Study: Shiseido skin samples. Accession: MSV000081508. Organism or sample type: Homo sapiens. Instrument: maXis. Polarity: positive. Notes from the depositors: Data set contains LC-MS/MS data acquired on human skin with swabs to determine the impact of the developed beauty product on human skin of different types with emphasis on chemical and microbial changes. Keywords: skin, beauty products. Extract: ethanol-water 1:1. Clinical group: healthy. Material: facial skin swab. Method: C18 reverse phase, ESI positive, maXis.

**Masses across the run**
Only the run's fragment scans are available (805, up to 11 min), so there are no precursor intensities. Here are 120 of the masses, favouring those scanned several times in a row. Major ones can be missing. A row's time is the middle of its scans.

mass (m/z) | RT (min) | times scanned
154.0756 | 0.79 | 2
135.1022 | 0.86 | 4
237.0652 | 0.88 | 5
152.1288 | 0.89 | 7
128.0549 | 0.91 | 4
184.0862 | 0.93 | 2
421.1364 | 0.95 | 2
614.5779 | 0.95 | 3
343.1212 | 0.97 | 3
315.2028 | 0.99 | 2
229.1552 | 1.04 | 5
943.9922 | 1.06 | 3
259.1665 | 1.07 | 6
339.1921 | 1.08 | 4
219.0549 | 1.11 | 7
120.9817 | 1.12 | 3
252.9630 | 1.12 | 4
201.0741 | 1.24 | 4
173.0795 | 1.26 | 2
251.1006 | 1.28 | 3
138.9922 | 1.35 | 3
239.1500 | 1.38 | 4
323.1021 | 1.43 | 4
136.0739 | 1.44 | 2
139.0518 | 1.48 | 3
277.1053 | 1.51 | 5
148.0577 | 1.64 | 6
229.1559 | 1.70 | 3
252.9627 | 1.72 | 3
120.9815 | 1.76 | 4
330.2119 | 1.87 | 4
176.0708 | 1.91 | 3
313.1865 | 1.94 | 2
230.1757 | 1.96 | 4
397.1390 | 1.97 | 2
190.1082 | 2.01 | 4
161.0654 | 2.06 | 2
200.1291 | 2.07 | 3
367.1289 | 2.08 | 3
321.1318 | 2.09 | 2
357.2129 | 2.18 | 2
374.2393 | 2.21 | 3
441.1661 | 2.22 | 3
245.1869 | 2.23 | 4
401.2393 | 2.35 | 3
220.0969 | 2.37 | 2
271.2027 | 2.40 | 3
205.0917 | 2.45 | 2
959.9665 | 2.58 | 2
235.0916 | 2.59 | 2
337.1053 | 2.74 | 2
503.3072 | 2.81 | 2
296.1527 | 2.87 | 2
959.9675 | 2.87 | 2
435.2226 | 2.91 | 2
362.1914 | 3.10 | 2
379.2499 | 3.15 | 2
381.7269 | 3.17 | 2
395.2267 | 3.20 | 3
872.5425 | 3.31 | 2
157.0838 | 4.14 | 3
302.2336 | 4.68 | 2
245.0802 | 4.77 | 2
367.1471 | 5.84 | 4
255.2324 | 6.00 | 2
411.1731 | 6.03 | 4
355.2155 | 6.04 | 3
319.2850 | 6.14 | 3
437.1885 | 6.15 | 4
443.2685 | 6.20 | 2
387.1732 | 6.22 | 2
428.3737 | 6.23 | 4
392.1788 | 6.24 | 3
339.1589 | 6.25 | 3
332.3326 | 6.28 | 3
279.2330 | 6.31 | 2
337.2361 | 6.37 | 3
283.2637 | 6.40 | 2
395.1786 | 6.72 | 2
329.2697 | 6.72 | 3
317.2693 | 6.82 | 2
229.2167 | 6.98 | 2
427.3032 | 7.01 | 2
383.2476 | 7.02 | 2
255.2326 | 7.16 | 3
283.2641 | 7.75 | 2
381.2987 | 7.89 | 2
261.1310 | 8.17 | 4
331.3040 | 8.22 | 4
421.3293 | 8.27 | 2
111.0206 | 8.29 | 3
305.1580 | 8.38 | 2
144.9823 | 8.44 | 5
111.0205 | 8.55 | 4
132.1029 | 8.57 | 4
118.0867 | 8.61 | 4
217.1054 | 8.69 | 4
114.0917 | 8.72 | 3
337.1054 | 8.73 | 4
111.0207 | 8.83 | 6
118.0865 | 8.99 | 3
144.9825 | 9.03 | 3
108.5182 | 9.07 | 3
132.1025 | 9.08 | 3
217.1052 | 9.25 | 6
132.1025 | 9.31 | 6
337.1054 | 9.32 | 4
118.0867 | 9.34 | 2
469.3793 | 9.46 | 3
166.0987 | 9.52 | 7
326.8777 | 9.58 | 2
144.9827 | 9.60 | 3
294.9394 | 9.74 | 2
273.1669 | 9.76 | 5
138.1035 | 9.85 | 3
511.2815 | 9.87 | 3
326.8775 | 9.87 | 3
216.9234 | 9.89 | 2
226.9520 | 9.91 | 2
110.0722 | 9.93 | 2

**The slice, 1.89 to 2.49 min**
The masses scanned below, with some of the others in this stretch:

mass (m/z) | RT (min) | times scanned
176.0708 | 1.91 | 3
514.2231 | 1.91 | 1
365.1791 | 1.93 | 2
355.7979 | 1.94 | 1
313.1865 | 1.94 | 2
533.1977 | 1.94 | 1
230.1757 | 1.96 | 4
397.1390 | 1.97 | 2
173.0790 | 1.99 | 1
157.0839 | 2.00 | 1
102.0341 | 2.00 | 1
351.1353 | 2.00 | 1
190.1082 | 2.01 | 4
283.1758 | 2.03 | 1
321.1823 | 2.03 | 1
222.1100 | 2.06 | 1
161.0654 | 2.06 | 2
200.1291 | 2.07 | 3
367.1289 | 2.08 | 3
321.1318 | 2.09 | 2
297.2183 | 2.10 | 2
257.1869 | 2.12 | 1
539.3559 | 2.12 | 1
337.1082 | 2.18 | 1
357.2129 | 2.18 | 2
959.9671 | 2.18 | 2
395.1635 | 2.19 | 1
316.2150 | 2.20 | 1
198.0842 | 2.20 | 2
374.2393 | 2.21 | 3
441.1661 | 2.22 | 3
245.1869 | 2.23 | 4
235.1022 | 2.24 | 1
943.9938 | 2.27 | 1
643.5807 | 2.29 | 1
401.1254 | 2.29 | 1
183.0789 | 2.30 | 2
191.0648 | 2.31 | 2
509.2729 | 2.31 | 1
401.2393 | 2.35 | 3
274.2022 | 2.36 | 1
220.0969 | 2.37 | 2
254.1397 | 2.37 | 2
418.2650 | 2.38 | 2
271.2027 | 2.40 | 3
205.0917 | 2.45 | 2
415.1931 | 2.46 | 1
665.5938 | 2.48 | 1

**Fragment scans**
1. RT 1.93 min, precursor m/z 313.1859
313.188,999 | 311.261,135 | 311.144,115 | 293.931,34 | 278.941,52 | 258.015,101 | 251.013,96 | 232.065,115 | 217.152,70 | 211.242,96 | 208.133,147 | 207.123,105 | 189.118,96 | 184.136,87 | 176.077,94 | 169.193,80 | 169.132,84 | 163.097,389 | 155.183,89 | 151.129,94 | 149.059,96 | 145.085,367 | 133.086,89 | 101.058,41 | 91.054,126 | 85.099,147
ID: Tentative composition C13H29O8+.

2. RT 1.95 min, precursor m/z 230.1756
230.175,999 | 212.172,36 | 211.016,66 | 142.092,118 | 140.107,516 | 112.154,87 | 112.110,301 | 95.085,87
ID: Likely formula C12H23NO3 ([M+H]+, ion C12H24NO3+). (p = 0.74).
Ranked candidates for C12H23NO3 [M+H]+: 3-[2-(3-methoxypropoxy)ethyl]azepan-2-one, COCCCOCCC1CCCCNC1=O, p=0.20; none of these, p=0.80
Peak assignments: 95.085 = C7H11+ (C5H13NO3 lost); 140.107 = C8H14NO+ (C4H10O2 lost); 230.175 = precursor

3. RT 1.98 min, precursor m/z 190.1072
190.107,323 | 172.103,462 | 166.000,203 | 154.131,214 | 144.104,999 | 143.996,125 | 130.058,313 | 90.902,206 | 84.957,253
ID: Tentative composition C8H16NO4+.

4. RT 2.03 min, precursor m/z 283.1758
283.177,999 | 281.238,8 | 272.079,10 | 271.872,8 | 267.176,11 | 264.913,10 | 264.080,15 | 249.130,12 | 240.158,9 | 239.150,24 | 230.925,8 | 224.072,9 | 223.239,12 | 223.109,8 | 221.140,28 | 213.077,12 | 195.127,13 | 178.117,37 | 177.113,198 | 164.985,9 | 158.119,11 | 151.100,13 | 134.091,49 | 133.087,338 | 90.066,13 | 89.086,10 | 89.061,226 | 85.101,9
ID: Hexaethylene glycol, OCCOCCOCCOCCOCCOCCO; C12H26O7, [M+H]+. No standard was run. (p = 0.94). Class: Organooxygen compounds.
Ranked candidates for C12H26O7 [M+H]+: Hexaethylene glycol, OCCOCCOCCOCCOCCOCCO, p=0.94; none of these, p=0.06
Peak assignments: 89.061 = C4H9O2+ (C8H18O5 lost); 133.087 = C6H13O3+ (C6H14O4 lost); 177.113 = C8H17O4+ (C4H10O3 lost); 221.140 = C10H21O5+ (C2H6O2 lost); 239.150 = C10H23O6+ (C2H4O lost); 283.177 = precursor

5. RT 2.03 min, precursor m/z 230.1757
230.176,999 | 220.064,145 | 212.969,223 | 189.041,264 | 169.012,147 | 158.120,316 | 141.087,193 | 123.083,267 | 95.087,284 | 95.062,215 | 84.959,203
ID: Composition C12H24NO3+; not identified further. This scan alone may not settle the call. Some main peaks are unassigned, so the spectrum may be mixed.

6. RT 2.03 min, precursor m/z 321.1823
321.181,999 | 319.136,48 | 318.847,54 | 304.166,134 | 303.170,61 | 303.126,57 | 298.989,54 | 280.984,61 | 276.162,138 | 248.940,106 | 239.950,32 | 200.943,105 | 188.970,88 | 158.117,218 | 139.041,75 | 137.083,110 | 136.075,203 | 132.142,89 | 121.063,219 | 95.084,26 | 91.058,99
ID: Tentative composition C17H25N2O4+. (p = 0.61).
Peak assignments: 95.084 = C7H11+; 121.063 = C8H9O+; 136.075 = C8H10NO+ (C9H15NO3 lost); 158.117 = C8H16NO2+ (C9H9NO2 lost); 276.162 = C16H22NO3+ (CH3NO lost); 303.170 = C17H23N2O3+ (H2O lost); 321.181 = precursor

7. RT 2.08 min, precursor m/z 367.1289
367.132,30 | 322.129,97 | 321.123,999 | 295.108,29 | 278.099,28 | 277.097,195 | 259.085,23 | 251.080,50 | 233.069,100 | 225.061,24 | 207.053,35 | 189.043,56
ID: Ranked ion formulas (unconfirmed): C20H19N2O5+ 0.85. If right, neutral C20H18N2O5, [M+H]+. If C20H19N2O5+: fragments: 321.123 C19H17N2O3+, 277.097 C17H13N2O2+, 251.080 C15H11N2O2+, 233.069 C15H9N2O+. Precursor loses CH2O2 to 321.123.

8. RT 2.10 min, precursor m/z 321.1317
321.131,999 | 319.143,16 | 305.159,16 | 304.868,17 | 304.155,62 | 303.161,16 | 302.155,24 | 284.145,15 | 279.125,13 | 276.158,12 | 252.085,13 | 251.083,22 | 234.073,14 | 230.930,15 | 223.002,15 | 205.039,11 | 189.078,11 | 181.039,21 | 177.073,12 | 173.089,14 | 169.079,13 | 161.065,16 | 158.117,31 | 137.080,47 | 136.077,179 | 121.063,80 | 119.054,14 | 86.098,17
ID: Appears at about the same time as scan 4, and the two masses fit one molecule, C12H26O7, as [M+H]+ there and [M+K]+ here. Going by this scan only: Fragments with one fitting formula: 86.098 C5H12N+.

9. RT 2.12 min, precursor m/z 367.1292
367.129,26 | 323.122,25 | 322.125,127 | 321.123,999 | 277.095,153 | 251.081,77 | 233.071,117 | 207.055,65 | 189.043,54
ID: Ranked ion formulas (unconfirmed): C18H18F3N2O3+ 0.12. Precursor loses CH2O2 to 321.123.

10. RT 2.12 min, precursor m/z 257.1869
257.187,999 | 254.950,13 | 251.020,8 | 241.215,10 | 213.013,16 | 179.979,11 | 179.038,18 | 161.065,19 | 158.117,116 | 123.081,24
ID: Ranked ion formulas (unconfirmed): C13H25N2O3+ 0.14.

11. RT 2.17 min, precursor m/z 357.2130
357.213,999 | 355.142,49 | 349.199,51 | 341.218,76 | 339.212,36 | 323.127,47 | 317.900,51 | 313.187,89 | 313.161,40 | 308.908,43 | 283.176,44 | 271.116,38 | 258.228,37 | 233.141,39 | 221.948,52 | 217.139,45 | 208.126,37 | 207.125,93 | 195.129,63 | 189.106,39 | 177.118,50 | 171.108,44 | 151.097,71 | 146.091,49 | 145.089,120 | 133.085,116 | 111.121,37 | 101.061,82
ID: Tentative composition C15H33O9+. This scan alone may not settle the call.

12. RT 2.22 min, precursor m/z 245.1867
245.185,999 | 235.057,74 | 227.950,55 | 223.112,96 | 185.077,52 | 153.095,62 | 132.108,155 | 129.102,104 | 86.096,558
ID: Likely formula C12H24N2O3 ([M+H]+, ion C12H25N2O3+). (p = 0.91). Class: Carboxylic acids and derivatives. This scan alone may not settle the call.
Ranked candidates for C12H24N2O3 [M+H]+: Leucylleucine, CC(C)CC(N)C(=O)NC(CC(C)C)C(=O)O, p=0.31; H-Leu-Ile-OH, CCC(C)C(NC(=O)C(N)CC(C)C)C(=O)O, p=0.05; 2-(2-aminohexanoylamino)-4-methylpentanoic acid, CCCCC(N)C(=O)NC(CC(C)C)C(=O)O, p=0.04; H-Ile-Leu-OH, CCC(C)C(N)C(=O)NC(CC(C)C)C(=O)O, p=0.03; none of these, p=0.57
Peak assignments: 86.096 = C5H12N+ (C7H13NO3 lost); 129.102 = C6H13N2O+ (C6H12O2 lost); 245.185 = precursor

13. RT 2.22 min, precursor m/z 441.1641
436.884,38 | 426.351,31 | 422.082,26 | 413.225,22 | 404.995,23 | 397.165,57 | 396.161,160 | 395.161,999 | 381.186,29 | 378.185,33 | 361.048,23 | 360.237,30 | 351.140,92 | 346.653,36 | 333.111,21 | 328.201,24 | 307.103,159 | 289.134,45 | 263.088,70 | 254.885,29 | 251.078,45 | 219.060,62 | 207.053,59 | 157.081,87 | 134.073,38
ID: Ranked ion formulas (unconfirmed): C27H25N2O2S+ 0.11. Precursor loses CH2O2 to 395.161.

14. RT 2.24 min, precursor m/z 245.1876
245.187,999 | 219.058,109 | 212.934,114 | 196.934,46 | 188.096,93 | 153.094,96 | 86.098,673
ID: Likely formula C12H24N2O3 ([M+H]+, ion C12H25N2O3+). (p = 0.88). Class: Carboxylic acids and derivatives. This scan alone may not settle the call.
Ranked candidates for C12H24N2O3 [M+H]+: Leucylleucine, CC(C)CC(N)C(=O)NC(CC(C)C)C(=O)O, p=0.18; H-Leu-Ile-OH, CCC(C)C(NC(=O)C(N)CC(C)C)C(=O)O, p=0.07; H-Ile-Leu-OH, CCC(C)C(N)C(=O)NC(CC(C)C)C(=O)O, p=0.03; none of these, p=0.72
Peak assignments: 86.098 = C5H12N+ (C7H13NO3 lost); 245.187 = precursor

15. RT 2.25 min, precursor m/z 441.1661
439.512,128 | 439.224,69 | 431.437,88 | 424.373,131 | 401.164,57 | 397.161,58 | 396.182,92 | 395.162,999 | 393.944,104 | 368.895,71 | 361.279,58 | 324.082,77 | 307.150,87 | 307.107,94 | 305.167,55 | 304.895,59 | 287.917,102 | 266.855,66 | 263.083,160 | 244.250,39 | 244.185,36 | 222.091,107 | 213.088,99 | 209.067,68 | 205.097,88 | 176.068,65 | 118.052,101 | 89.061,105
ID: Ranked ion formulas (unconfirmed): C23H25N2O7+ 0.39. Precursor loses CH2O2 to 395.162. Fragments with one fitting formula: 89.061 C4H9O2+.

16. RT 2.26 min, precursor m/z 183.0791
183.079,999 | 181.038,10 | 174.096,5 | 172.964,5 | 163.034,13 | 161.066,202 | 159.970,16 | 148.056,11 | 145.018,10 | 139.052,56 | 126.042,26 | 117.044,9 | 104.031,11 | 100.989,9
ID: Likely inorganic or metal-containing ion. This scan alone may not settle the call. (p = 0.72)

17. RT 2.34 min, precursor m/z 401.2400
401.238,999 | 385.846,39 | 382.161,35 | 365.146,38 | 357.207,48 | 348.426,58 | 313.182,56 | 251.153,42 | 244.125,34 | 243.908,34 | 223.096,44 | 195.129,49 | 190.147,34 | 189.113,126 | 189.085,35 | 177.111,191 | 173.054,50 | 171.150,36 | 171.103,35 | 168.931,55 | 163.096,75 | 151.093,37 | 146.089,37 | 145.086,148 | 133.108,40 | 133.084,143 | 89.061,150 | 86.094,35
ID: Composition C17H37O10+; not identified further. This scan alone may not settle the call.

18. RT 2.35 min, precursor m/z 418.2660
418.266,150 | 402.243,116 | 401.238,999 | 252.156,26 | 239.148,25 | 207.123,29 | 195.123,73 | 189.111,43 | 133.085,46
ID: Likely formula C17H36O10 ([M+NH4]+, ion C17H40NO10+). (p = 0.85). Class: Glycerolipids.
Ranked candidates for C17H36O10 [M+NH4]+: OCCOCCOCCOCCOCC(O)COCCOCCOCCO (in silico), p=0.06; OCCOCCOCCOCCOCCOCC(O)COCCOCCO (in silico), p=0.05; none of these, p=0.89
Peak assignments: 133.085 = C6H13O3+; 189.111 = C9H17O4+; 195.123 = C8H19O5+; 401.238 = C17H37O10+ (NH3 lost); 418.266 = precursor

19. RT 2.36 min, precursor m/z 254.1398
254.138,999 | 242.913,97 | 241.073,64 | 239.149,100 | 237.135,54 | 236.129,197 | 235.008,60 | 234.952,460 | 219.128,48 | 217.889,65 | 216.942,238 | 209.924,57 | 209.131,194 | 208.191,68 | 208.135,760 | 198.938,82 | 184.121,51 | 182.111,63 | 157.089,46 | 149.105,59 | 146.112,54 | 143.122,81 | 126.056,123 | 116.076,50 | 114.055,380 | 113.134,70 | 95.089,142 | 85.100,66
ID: Likely formula C13H19NO4 ([M+H]+, ion C13H20NO4+). (p = 0.78).
Peak assignments: 85.100 = C6H13+ (C7H7NO4 lost); 113.134 = C8H17+ (C5H3NO4 lost); 114.055 = C5H8NO2+ (C8H12O2 lost); 126.056 = C6H8NO2+ (C7H12O2 lost); 208.135 = C12H18NO2+ (CH2O2 lost); 236.129 = C13H18NO3+ (H2O lost); 254.138 = precursor

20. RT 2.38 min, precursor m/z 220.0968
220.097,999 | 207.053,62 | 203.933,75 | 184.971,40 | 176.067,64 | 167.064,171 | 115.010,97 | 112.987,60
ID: Tentative composition C12H14NO3+. This scan alone may not settle the call.

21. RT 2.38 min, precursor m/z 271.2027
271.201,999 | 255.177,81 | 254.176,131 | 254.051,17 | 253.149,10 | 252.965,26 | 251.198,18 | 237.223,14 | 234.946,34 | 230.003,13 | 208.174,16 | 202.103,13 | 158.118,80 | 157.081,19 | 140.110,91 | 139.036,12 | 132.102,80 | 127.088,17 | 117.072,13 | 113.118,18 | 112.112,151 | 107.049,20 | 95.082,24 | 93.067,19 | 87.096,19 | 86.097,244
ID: Likely formula C14H26N2O3 ([M+H]+, ion C14H27N2O3+). (p = 0.92). Class: Carboxylic acids and derivatives. This scan alone may not settle the call.
Peak assignments: 86.097 = C5H12N+ (C9H15NO3 lost); 93.067 = C2H9N2O2+ (C12H18O lost); 107.049 = C7H7O+; 112.112 = C7H14N+ (C7H13NO3 lost); 117.072 = C9H9+; 127.088 = C6H11N2O+ (C8H16O2 lost); 132.102 = C6H14NO2+ (C8H13NO lost); 158.118 = C8H16NO2+ (C6H11NO lost); 254.176 = C14H24NO3+ (NH3 lost); 271.201 = precursor

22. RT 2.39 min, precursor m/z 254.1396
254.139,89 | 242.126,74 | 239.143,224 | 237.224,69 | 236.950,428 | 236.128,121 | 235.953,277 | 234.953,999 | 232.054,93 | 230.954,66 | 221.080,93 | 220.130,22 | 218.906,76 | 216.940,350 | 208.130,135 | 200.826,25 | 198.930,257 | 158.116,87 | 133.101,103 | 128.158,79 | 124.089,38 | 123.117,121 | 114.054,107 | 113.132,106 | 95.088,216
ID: Tentative composition C13H20NO4+. This scan alone may not settle the call. Some main peaks are unassigned, so the spectrum may be mixed.

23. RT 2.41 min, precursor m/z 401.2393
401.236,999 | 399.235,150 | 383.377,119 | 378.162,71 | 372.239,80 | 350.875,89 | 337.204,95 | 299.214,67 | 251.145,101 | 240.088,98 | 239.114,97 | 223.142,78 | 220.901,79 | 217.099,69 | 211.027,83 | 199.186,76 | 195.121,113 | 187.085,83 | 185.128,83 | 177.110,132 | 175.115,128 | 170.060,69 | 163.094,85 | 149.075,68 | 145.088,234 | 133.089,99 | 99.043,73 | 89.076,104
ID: Appears at about the same time as scan 18, and the two masses fit one molecule, C17H36O10, as [M+NH4]+ there and [M+H]+ here. That would make the ion C17H37O10+.

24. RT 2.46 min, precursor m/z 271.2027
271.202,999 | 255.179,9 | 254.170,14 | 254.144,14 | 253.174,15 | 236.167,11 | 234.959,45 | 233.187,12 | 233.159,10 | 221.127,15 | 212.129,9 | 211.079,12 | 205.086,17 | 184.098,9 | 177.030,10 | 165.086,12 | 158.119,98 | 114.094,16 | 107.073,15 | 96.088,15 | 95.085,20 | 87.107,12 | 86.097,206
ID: Tentative composition C14H27N2O3+. (p = 0.51).
Ranked candidates for C14H26N2O3 [M+H]+: CCC(C)C(N)C(=O)NCC1CCC(C(=O)O)CC1, p=0.44; none of these, p=0.56
Peak assignments: 86.097 = C5H12N+ (C9H15NO3 lost); 95.085 = C7H11+ (C7H16N2O3 lost); 158.119 = C8H16NO2+ (C6H11NO lost); 184.098 = C9H14NO3+ (C5H13N lost); 212.129 = C11H18NO3+ (C3H9N lost); 233.187 = C11H25N2O3+ (C3H2 lost); 236.167 = C14H22NO2+ (H2O + NH3 lost); 271.202 = precursor

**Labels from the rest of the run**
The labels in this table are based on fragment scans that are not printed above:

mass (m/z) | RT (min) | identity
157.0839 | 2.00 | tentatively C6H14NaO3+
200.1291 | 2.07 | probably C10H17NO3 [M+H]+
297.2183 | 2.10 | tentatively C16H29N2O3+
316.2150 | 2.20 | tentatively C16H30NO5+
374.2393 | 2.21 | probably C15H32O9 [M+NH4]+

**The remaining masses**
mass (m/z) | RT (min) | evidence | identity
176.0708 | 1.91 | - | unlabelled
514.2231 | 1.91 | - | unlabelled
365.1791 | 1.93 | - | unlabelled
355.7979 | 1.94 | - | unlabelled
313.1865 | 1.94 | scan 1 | tentatively C13H29O8+
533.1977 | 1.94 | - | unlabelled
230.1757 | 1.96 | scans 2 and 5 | probably C12H23NO3 [M+H]+
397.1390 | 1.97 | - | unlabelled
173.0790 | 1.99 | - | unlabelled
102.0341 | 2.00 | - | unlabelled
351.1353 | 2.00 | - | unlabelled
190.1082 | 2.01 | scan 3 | tentatively C8H16NO4+
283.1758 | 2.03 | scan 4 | Hexaethylene glycol, C12H26O7 [M+H]+, usually a lab contaminant
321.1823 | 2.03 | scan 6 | tentatively C17H25N2O4+
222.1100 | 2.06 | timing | probably [M+Na]+ of the molecule that gives 200.1291 (C10H17NO3)
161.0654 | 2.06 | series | likely a PEG-type polymer or detergent, one of a series 44.026 Da apart in neutral mass
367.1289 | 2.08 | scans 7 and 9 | unlabelled
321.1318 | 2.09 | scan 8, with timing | probably [M+K]+ of the molecule that gives 283.1758 (Hexaethylene glycol), usually a lab contaminant
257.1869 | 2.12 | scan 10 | unlabelled
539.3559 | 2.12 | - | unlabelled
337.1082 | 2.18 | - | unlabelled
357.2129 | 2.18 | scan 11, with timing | probably [M+H]+ of the molecule that gives 374.2393 (C15H32O9)
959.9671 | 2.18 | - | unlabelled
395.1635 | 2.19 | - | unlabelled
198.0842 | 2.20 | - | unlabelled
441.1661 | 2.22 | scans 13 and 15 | unlabelled
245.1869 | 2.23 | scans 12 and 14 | probably C12H24N2O3 [M+H]+
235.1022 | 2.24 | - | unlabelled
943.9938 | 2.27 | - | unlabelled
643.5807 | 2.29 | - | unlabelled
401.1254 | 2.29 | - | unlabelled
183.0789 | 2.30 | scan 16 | probably an inorganic or metal-containing ion, in a PEG-type series, so probably a contaminant
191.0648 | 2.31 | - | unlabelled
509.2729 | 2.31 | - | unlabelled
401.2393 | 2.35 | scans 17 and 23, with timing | probably [M+H]+ of the molecule that gives 418.2650 (C17H36O10)
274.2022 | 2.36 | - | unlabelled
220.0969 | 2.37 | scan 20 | tentatively C12H14NO3+
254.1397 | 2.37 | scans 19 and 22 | probably C13H19NO4 [M+H]+
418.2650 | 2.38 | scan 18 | probably C17H36O10 [M+NH4]+
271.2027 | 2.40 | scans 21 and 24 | probably C14H26N2O3 [M+H]+
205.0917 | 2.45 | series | likely a PEG-type polymer or detergent, one of a series 44.026 Da apart in neutral mass
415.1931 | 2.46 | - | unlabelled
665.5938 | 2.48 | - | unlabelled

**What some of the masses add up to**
- At 2.03 min, 2 masses probably come from one molecule, Hexaethylene glycol (C12H26O7), usually a lab contaminant: 283.1758 [M+H]+ and 321.1318 [M+K]+.
- At 2.07 min, 2 masses probably come from one molecule, C10H17NO3: 200.1291 [M+H]+ and 222.1100 [M+Na]+.
- At 2.21 min, 2 masses probably come from one molecule, C15H32O9: 374.2393 [M+NH4]+ and 357.2129 [M+H]+.
- At 2.38 min, 2 masses probably come from one molecule, C17H36O10: 418.2650 [M+NH4]+ and 401.2393 [M+H]+.